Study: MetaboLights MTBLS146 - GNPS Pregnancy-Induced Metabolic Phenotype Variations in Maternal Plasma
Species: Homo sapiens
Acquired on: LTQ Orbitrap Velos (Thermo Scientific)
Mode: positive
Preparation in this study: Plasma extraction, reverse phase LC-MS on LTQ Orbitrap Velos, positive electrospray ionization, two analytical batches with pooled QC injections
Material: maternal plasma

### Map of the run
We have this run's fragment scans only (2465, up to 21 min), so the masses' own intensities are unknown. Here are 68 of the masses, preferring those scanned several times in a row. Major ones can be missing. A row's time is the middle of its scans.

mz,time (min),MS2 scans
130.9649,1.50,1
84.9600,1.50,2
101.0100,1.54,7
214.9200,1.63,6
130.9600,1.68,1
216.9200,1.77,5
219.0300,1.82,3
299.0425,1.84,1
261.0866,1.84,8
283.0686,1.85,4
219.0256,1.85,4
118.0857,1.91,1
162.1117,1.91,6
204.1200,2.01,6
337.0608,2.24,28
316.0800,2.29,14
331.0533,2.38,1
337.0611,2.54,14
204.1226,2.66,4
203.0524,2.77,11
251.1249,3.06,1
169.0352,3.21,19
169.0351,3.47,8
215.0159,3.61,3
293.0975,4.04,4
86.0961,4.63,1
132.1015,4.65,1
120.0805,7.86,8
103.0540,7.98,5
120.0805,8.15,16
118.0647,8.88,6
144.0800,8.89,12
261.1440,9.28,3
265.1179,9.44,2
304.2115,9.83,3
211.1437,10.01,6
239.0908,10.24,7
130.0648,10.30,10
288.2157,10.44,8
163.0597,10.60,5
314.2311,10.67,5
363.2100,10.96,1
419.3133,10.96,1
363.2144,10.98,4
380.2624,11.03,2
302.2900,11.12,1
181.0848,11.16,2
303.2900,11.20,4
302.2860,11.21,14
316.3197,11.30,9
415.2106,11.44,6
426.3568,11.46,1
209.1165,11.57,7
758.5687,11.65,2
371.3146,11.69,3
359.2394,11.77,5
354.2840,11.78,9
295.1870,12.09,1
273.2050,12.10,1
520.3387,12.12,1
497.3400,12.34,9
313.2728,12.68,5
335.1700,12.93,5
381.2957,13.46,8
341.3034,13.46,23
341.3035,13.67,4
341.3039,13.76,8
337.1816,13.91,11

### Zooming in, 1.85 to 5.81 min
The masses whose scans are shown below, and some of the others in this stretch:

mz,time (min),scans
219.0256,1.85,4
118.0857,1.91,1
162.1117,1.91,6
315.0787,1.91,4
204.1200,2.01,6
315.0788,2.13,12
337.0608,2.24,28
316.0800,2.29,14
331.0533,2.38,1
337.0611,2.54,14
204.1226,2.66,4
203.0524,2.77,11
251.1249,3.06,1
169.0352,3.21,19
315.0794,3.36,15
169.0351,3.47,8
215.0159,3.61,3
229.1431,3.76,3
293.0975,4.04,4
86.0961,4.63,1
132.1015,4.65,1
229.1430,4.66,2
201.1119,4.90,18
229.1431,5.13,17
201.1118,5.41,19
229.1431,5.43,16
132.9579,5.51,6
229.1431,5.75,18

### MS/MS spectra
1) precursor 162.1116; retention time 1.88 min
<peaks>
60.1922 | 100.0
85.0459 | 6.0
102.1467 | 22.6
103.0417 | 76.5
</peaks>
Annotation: Tentative composition C7H16NO3+. This scan alone may not settle the call. Much of the strong signal is not assigned to this ion.

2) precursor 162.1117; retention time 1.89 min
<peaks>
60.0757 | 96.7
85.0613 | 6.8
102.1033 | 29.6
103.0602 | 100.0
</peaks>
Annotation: Ion formula C7H16NO3+; adduct and structure open. This scan alone may not settle the call. Much of the strong signal is not assigned to this ion.

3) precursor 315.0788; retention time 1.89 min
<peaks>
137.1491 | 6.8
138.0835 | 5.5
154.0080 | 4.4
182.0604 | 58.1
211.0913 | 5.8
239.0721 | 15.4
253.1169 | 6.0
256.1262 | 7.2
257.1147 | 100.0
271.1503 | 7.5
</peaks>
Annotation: Tentative composition C10H16N2NaO8+. This scan alone may not settle the call. Much of the strong signal is not assigned to this ion.

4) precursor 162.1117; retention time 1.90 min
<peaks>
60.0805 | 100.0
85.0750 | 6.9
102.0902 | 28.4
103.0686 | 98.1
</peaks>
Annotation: Tentative composition C7H16NO3+.
Peak assignments: 60.0805 C3H10N+; 102.0902 C5H12NO+ loss of C2H4O2

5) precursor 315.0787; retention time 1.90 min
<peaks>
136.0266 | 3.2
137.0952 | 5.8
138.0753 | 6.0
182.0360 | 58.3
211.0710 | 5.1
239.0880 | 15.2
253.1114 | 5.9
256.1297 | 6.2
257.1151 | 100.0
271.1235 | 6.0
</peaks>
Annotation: Tentative composition C10H16N2NaO8+. This scan alone may not settle the call. Much of the strong signal is not assigned to this ion.

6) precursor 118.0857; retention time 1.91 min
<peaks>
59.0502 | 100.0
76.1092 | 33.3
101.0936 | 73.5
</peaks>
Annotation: Ion formula C5H12NO2+; adduct and structure open. This scan alone may not settle the call. Much of the strong signal is not assigned to this ion.

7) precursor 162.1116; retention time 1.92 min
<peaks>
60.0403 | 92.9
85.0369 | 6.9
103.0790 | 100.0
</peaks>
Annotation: Tentative composition C7H16NO3+. Much of the strong signal is not assigned to this ion.

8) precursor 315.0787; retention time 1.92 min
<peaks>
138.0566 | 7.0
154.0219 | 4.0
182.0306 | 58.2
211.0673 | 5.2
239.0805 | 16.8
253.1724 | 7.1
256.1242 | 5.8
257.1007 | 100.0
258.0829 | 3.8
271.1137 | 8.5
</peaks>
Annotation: Tentative composition C10H16N2NaO8+. This scan alone may not settle the call. Much of the strong signal is not assigned to this ion.

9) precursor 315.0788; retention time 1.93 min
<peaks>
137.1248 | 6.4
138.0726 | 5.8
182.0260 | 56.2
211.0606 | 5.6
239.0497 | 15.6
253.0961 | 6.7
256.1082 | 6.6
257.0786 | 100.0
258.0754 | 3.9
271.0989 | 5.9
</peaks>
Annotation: EDTA, O=C(O)CN(CCN(CC(=O)O)CC(=O)O)CC(=O)O; C10H16N2O8, [M+Na]+. No standard was run. Class: Carboxylic acids and derivatives. This scan alone may not settle the call.
Peak assignments: 257.0786 C10H13N2O6+
Ranked candidates for C10H16N2O8 [M+Na]+: EDTA, O=C(O)CN(CCN(CC(=O)O)CC(=O)O)CC(=O)O (0.92); other (0.08)

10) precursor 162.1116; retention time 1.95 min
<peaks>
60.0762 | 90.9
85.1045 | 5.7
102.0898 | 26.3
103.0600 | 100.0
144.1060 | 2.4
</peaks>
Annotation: Tentative composition C7H16NO3+. This scan alone may not settle the call. Much of the strong signal is not assigned to this ion.

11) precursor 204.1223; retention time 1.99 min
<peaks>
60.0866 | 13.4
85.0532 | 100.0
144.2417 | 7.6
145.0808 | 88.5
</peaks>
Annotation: Ion formula C9H18NO4+; adduct and structure open. This scan alone may not settle the call. Much of the strong signal is not assigned to this ion.

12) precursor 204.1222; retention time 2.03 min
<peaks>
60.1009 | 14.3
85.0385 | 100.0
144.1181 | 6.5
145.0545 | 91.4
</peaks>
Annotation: Ion formula C9H18NO4+; adduct and structure open. This scan alone may not settle the call. Much of the strong signal is not assigned to this ion.

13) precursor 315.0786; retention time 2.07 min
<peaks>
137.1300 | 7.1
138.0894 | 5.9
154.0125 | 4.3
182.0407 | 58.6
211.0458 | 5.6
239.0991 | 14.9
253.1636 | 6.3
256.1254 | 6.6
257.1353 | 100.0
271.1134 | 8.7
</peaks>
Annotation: Tentative composition C10H16N2NaO8+. This scan alone may not settle the call. Much of the strong signal is not assigned to this ion.

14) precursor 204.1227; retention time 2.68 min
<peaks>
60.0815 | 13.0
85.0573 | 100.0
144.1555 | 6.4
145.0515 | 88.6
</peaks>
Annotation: Tentative composition C9H18NO4+. This scan alone may not settle the call. Much of the strong signal is not assigned to this ion.

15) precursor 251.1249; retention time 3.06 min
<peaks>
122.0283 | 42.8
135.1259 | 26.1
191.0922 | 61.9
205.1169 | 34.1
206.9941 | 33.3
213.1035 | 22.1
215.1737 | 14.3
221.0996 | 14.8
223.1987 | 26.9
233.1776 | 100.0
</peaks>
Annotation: Tentative composition C12H20NaO4+. Another ion of the same compound would help confirm this. Much of the strong signal is not assigned to this ion.

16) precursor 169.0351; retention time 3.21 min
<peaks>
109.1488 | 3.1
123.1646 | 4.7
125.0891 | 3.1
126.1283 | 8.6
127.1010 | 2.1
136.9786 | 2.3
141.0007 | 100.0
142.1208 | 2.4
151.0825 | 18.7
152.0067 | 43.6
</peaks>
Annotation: Ion formula C5H5N4O3+; adduct and structure open. This scan alone may not settle the call. Much of the strong signal is not assigned to this ion.

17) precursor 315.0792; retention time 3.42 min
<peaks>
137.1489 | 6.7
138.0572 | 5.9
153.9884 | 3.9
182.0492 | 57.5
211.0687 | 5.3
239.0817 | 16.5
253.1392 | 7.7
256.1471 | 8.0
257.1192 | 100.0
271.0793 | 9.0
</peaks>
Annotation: Ion formula C10H16N2NaO8+; adduct and structure open. This scan alone may not settle the call. Much of the strong signal is not assigned to this ion.

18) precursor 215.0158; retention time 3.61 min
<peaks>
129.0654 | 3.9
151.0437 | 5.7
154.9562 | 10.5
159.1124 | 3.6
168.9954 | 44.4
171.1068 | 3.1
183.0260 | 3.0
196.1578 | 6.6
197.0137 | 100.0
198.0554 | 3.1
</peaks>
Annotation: Tentative composition C6H8NaO7+. This scan alone may not settle the call. Much of the strong signal is not assigned to this ion.

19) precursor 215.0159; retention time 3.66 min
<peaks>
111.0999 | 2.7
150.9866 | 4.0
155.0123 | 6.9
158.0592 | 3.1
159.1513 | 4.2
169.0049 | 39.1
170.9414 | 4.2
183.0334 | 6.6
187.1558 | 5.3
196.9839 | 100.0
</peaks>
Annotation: Ion formula C6H8NaO7+; adduct and structure open. This scan alone may not settle the call. Much of the strong signal is not assigned to this ion.

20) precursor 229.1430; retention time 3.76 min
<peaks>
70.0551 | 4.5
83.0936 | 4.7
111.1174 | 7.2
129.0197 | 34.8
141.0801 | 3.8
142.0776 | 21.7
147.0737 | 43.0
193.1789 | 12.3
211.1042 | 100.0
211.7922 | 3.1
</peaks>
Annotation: Tentative composition C12H21O4+. This scan alone may not settle the call. Much of the strong signal is not assigned to this ion.

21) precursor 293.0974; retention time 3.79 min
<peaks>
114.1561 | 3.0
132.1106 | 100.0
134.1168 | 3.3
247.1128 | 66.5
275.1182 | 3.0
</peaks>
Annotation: Likely metal adduct ion. This scan alone may not settle the call.

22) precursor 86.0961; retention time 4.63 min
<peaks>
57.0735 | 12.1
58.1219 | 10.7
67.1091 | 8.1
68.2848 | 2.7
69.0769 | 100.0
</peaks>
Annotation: Tentative composition C5H12N+. This scan alone may not settle the call. Much of the strong signal is not assigned to this ion.

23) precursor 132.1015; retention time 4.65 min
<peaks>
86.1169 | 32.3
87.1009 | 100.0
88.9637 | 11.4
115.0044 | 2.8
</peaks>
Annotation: Tentative composition C6H14NO2+. Much of the strong signal is not assigned to this ion.

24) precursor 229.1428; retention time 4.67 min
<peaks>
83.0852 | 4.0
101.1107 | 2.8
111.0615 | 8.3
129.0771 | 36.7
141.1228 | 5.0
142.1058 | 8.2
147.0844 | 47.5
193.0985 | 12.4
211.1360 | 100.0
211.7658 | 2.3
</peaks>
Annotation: Tentative composition C12H21O4+. This scan alone may not settle the call.

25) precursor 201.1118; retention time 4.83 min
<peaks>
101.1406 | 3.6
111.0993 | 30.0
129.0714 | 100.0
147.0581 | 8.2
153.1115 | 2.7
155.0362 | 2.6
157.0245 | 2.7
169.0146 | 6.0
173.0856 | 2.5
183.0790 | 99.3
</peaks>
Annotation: Tentative composition C10H17O4+. This scan alone may not settle the call. Much of the strong signal is not assigned to this ion.

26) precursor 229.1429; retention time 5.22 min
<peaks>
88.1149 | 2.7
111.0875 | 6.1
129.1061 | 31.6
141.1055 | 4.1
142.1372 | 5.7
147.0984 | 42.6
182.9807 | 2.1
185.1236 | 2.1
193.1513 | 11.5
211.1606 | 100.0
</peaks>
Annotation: Tentative composition C12H21O4+. This scan alone may not settle the call. Much of the strong signal is not assigned to this ion.

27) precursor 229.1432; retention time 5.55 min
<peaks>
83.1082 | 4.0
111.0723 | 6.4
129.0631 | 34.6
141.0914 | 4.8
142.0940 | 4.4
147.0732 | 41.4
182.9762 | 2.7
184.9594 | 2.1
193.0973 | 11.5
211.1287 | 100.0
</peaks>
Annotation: Ion C12H21O4+, likely [M+H]+ of C12H20O4; structure open.

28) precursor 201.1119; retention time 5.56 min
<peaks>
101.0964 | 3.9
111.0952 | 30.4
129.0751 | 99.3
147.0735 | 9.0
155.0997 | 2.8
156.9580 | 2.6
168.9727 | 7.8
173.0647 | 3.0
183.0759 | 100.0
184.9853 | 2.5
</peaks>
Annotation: Tentative composition C10H17O4+. This scan alone may not settle the call. Much of the strong signal is not assigned to this ion.

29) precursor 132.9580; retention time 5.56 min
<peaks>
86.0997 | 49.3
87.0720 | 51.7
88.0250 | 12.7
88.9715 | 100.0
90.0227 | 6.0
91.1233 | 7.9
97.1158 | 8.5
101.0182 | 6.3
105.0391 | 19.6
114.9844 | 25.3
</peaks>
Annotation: Likely inorganic or metal-containing ion. This scan alone may not settle the call.

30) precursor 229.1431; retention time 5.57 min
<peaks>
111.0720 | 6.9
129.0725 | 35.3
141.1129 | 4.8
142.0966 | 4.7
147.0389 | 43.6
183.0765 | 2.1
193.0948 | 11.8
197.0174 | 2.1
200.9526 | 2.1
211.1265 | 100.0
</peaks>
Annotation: Tentative composition C12H21O4+. This scan alone may not settle the call. Much of the strong signal is not assigned to this ion.

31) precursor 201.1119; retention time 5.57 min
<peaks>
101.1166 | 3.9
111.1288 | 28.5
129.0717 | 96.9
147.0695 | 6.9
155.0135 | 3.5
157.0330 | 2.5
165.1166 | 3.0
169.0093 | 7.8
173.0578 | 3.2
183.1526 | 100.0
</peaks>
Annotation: Tentative composition C10H17O4+. This scan alone may not settle the call. Much of the strong signal is not assigned to this ion.

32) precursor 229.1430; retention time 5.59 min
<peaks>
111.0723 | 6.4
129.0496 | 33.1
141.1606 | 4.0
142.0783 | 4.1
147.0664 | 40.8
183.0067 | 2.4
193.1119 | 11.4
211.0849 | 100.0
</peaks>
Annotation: Ion formula C12H21O4+; adduct and structure open. This scan alone may not settle the call. Much of the strong signal is not assigned to this ion.

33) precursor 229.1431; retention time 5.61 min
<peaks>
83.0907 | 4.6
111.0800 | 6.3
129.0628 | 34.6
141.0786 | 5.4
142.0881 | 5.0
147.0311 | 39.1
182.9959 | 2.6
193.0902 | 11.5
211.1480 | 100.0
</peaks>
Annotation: Tentative composition C12H21O4+. This scan alone may not settle the call. Much of the strong signal is not assigned to this ion.

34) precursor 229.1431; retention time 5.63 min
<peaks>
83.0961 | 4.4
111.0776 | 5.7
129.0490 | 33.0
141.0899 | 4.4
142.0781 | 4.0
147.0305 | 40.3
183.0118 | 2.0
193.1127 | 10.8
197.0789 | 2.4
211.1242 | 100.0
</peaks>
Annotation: Tentative composition C12H21O4+. This scan alone may not settle the call. Much of the strong signal is not assigned to this ion.

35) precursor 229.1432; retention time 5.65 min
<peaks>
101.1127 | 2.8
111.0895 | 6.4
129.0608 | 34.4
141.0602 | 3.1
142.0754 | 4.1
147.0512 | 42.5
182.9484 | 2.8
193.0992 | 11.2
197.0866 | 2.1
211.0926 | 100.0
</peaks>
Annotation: Tentative composition C12H21O4+. This scan alone may not settle the call. Much of the strong signal is not assigned to this ion.

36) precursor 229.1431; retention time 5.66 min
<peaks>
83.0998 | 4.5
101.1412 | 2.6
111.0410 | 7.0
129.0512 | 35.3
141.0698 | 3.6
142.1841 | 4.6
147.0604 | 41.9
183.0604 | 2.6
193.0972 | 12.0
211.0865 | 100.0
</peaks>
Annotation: Ion formula C12H21O4+; adduct and structure open. This scan alone may not settle the call. Much of the strong signal is not assigned to this ion.

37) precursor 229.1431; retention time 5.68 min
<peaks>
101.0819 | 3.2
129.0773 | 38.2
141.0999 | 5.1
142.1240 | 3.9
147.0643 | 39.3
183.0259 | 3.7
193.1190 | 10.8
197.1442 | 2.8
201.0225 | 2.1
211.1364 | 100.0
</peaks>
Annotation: Tentative composition C12H21O4+. This scan alone may not settle the call.

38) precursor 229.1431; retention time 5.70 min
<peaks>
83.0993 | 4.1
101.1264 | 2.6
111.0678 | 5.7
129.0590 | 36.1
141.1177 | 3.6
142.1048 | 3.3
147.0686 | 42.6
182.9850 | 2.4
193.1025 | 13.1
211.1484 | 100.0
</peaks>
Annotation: Tentative composition C12H21O4+. This scan alone may not settle the call. Much of the strong signal is not assigned to this ion.

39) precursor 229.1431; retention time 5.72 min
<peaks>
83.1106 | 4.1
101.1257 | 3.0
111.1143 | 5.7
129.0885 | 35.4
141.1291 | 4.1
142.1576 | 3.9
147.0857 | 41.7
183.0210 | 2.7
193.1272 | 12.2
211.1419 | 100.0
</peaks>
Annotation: Ion C12H21O4+, likely [M+H]+ of C12H20O4; structure open. Much of the strong signal is not assigned to this ion.

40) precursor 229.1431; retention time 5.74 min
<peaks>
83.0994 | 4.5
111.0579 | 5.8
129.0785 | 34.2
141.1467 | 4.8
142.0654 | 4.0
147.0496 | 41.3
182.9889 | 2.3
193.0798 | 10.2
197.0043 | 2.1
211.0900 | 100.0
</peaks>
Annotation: Tentative composition C12H21O4+. This scan alone may not settle the call. Much of the strong signal is not assigned to this ion.

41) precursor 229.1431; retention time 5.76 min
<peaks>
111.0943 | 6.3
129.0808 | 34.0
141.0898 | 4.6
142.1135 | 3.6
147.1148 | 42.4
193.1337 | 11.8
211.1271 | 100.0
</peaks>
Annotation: Tentative composition C12H21O4+. This scan alone may not settle the call. Much of the strong signal is not assigned to this ion.

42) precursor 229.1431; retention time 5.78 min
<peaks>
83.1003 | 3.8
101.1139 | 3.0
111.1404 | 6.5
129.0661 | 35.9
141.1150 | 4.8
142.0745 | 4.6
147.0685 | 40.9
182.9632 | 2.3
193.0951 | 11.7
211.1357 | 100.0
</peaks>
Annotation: Ion C12H21O4+, likely [M+H]+ of C12H20O4; structure open.

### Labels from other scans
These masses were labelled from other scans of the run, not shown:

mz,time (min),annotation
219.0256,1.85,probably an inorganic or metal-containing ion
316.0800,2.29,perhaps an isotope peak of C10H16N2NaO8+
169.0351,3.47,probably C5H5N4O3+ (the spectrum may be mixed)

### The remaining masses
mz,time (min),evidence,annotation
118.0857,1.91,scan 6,probably C5H12NO2+ (the spectrum may be mixed)
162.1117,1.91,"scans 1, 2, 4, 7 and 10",tentatively C7H16NO3+ (the spectrum may be mixed)
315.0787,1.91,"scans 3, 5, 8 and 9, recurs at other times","likely EDTA, C10H16N2O8 [M+Na]+, usually a lab contaminant (perhaps background, or a peak's tail)"
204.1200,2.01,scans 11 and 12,probably C9H18NO4+ (the spectrum may be mixed)
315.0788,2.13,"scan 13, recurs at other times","tentatively C10H16N2NaO8+ (the spectrum may be mixed) (perhaps background, or a peak's tail)"
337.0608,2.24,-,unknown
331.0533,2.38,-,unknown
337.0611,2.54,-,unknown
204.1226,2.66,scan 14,tentatively C9H18NO4+ (the spectrum may be mixed)
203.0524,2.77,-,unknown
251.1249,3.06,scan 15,tentatively C12H20NaO4+ (the spectrum may be mixed)
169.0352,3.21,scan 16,probably C5H5N4O3+ (the spectrum may be mixed)
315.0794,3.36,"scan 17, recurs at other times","probably C10H16N2NaO8+ (the spectrum may be mixed) (perhaps background, or a peak's tail)"
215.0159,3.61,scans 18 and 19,tentatively C6H8NaO7+ (the spectrum may be mixed)
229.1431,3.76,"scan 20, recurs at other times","tentatively C12H21O4+ (the spectrum may be mixed) (perhaps background, or a peak's tail)"
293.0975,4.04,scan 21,probably a metal adduct ion
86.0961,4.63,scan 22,tentatively C5H12N+ (the spectrum may be mixed)
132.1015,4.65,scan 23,tentatively C6H14NO2+ (the spectrum may be mixed)
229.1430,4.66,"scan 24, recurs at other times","tentatively C12H21O4+ (perhaps background, or a peak's tail)"
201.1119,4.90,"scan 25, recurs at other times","tentatively C10H17O4+ (the spectrum may be mixed) (perhaps background, or a peak's tail)"
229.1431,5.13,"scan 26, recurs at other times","tentatively C12H21O4+ (the spectrum may be mixed) (perhaps background, or a peak's tail)"
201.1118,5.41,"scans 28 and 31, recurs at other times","tentatively C10H17O4+ (the spectrum may be mixed) (perhaps background, or a peak's tail)"
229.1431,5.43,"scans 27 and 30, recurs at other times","probably C12H20O4 [M+H]+ (perhaps background, or a peak's tail)"
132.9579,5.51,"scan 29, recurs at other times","probably an inorganic or metal-containing ion (perhaps background, or a peak's tail)"
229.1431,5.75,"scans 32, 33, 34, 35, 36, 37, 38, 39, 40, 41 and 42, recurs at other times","probably C12H20O4 [M+H]+ (the spectrum may be mixed) (perhaps background, or a peak's tail)"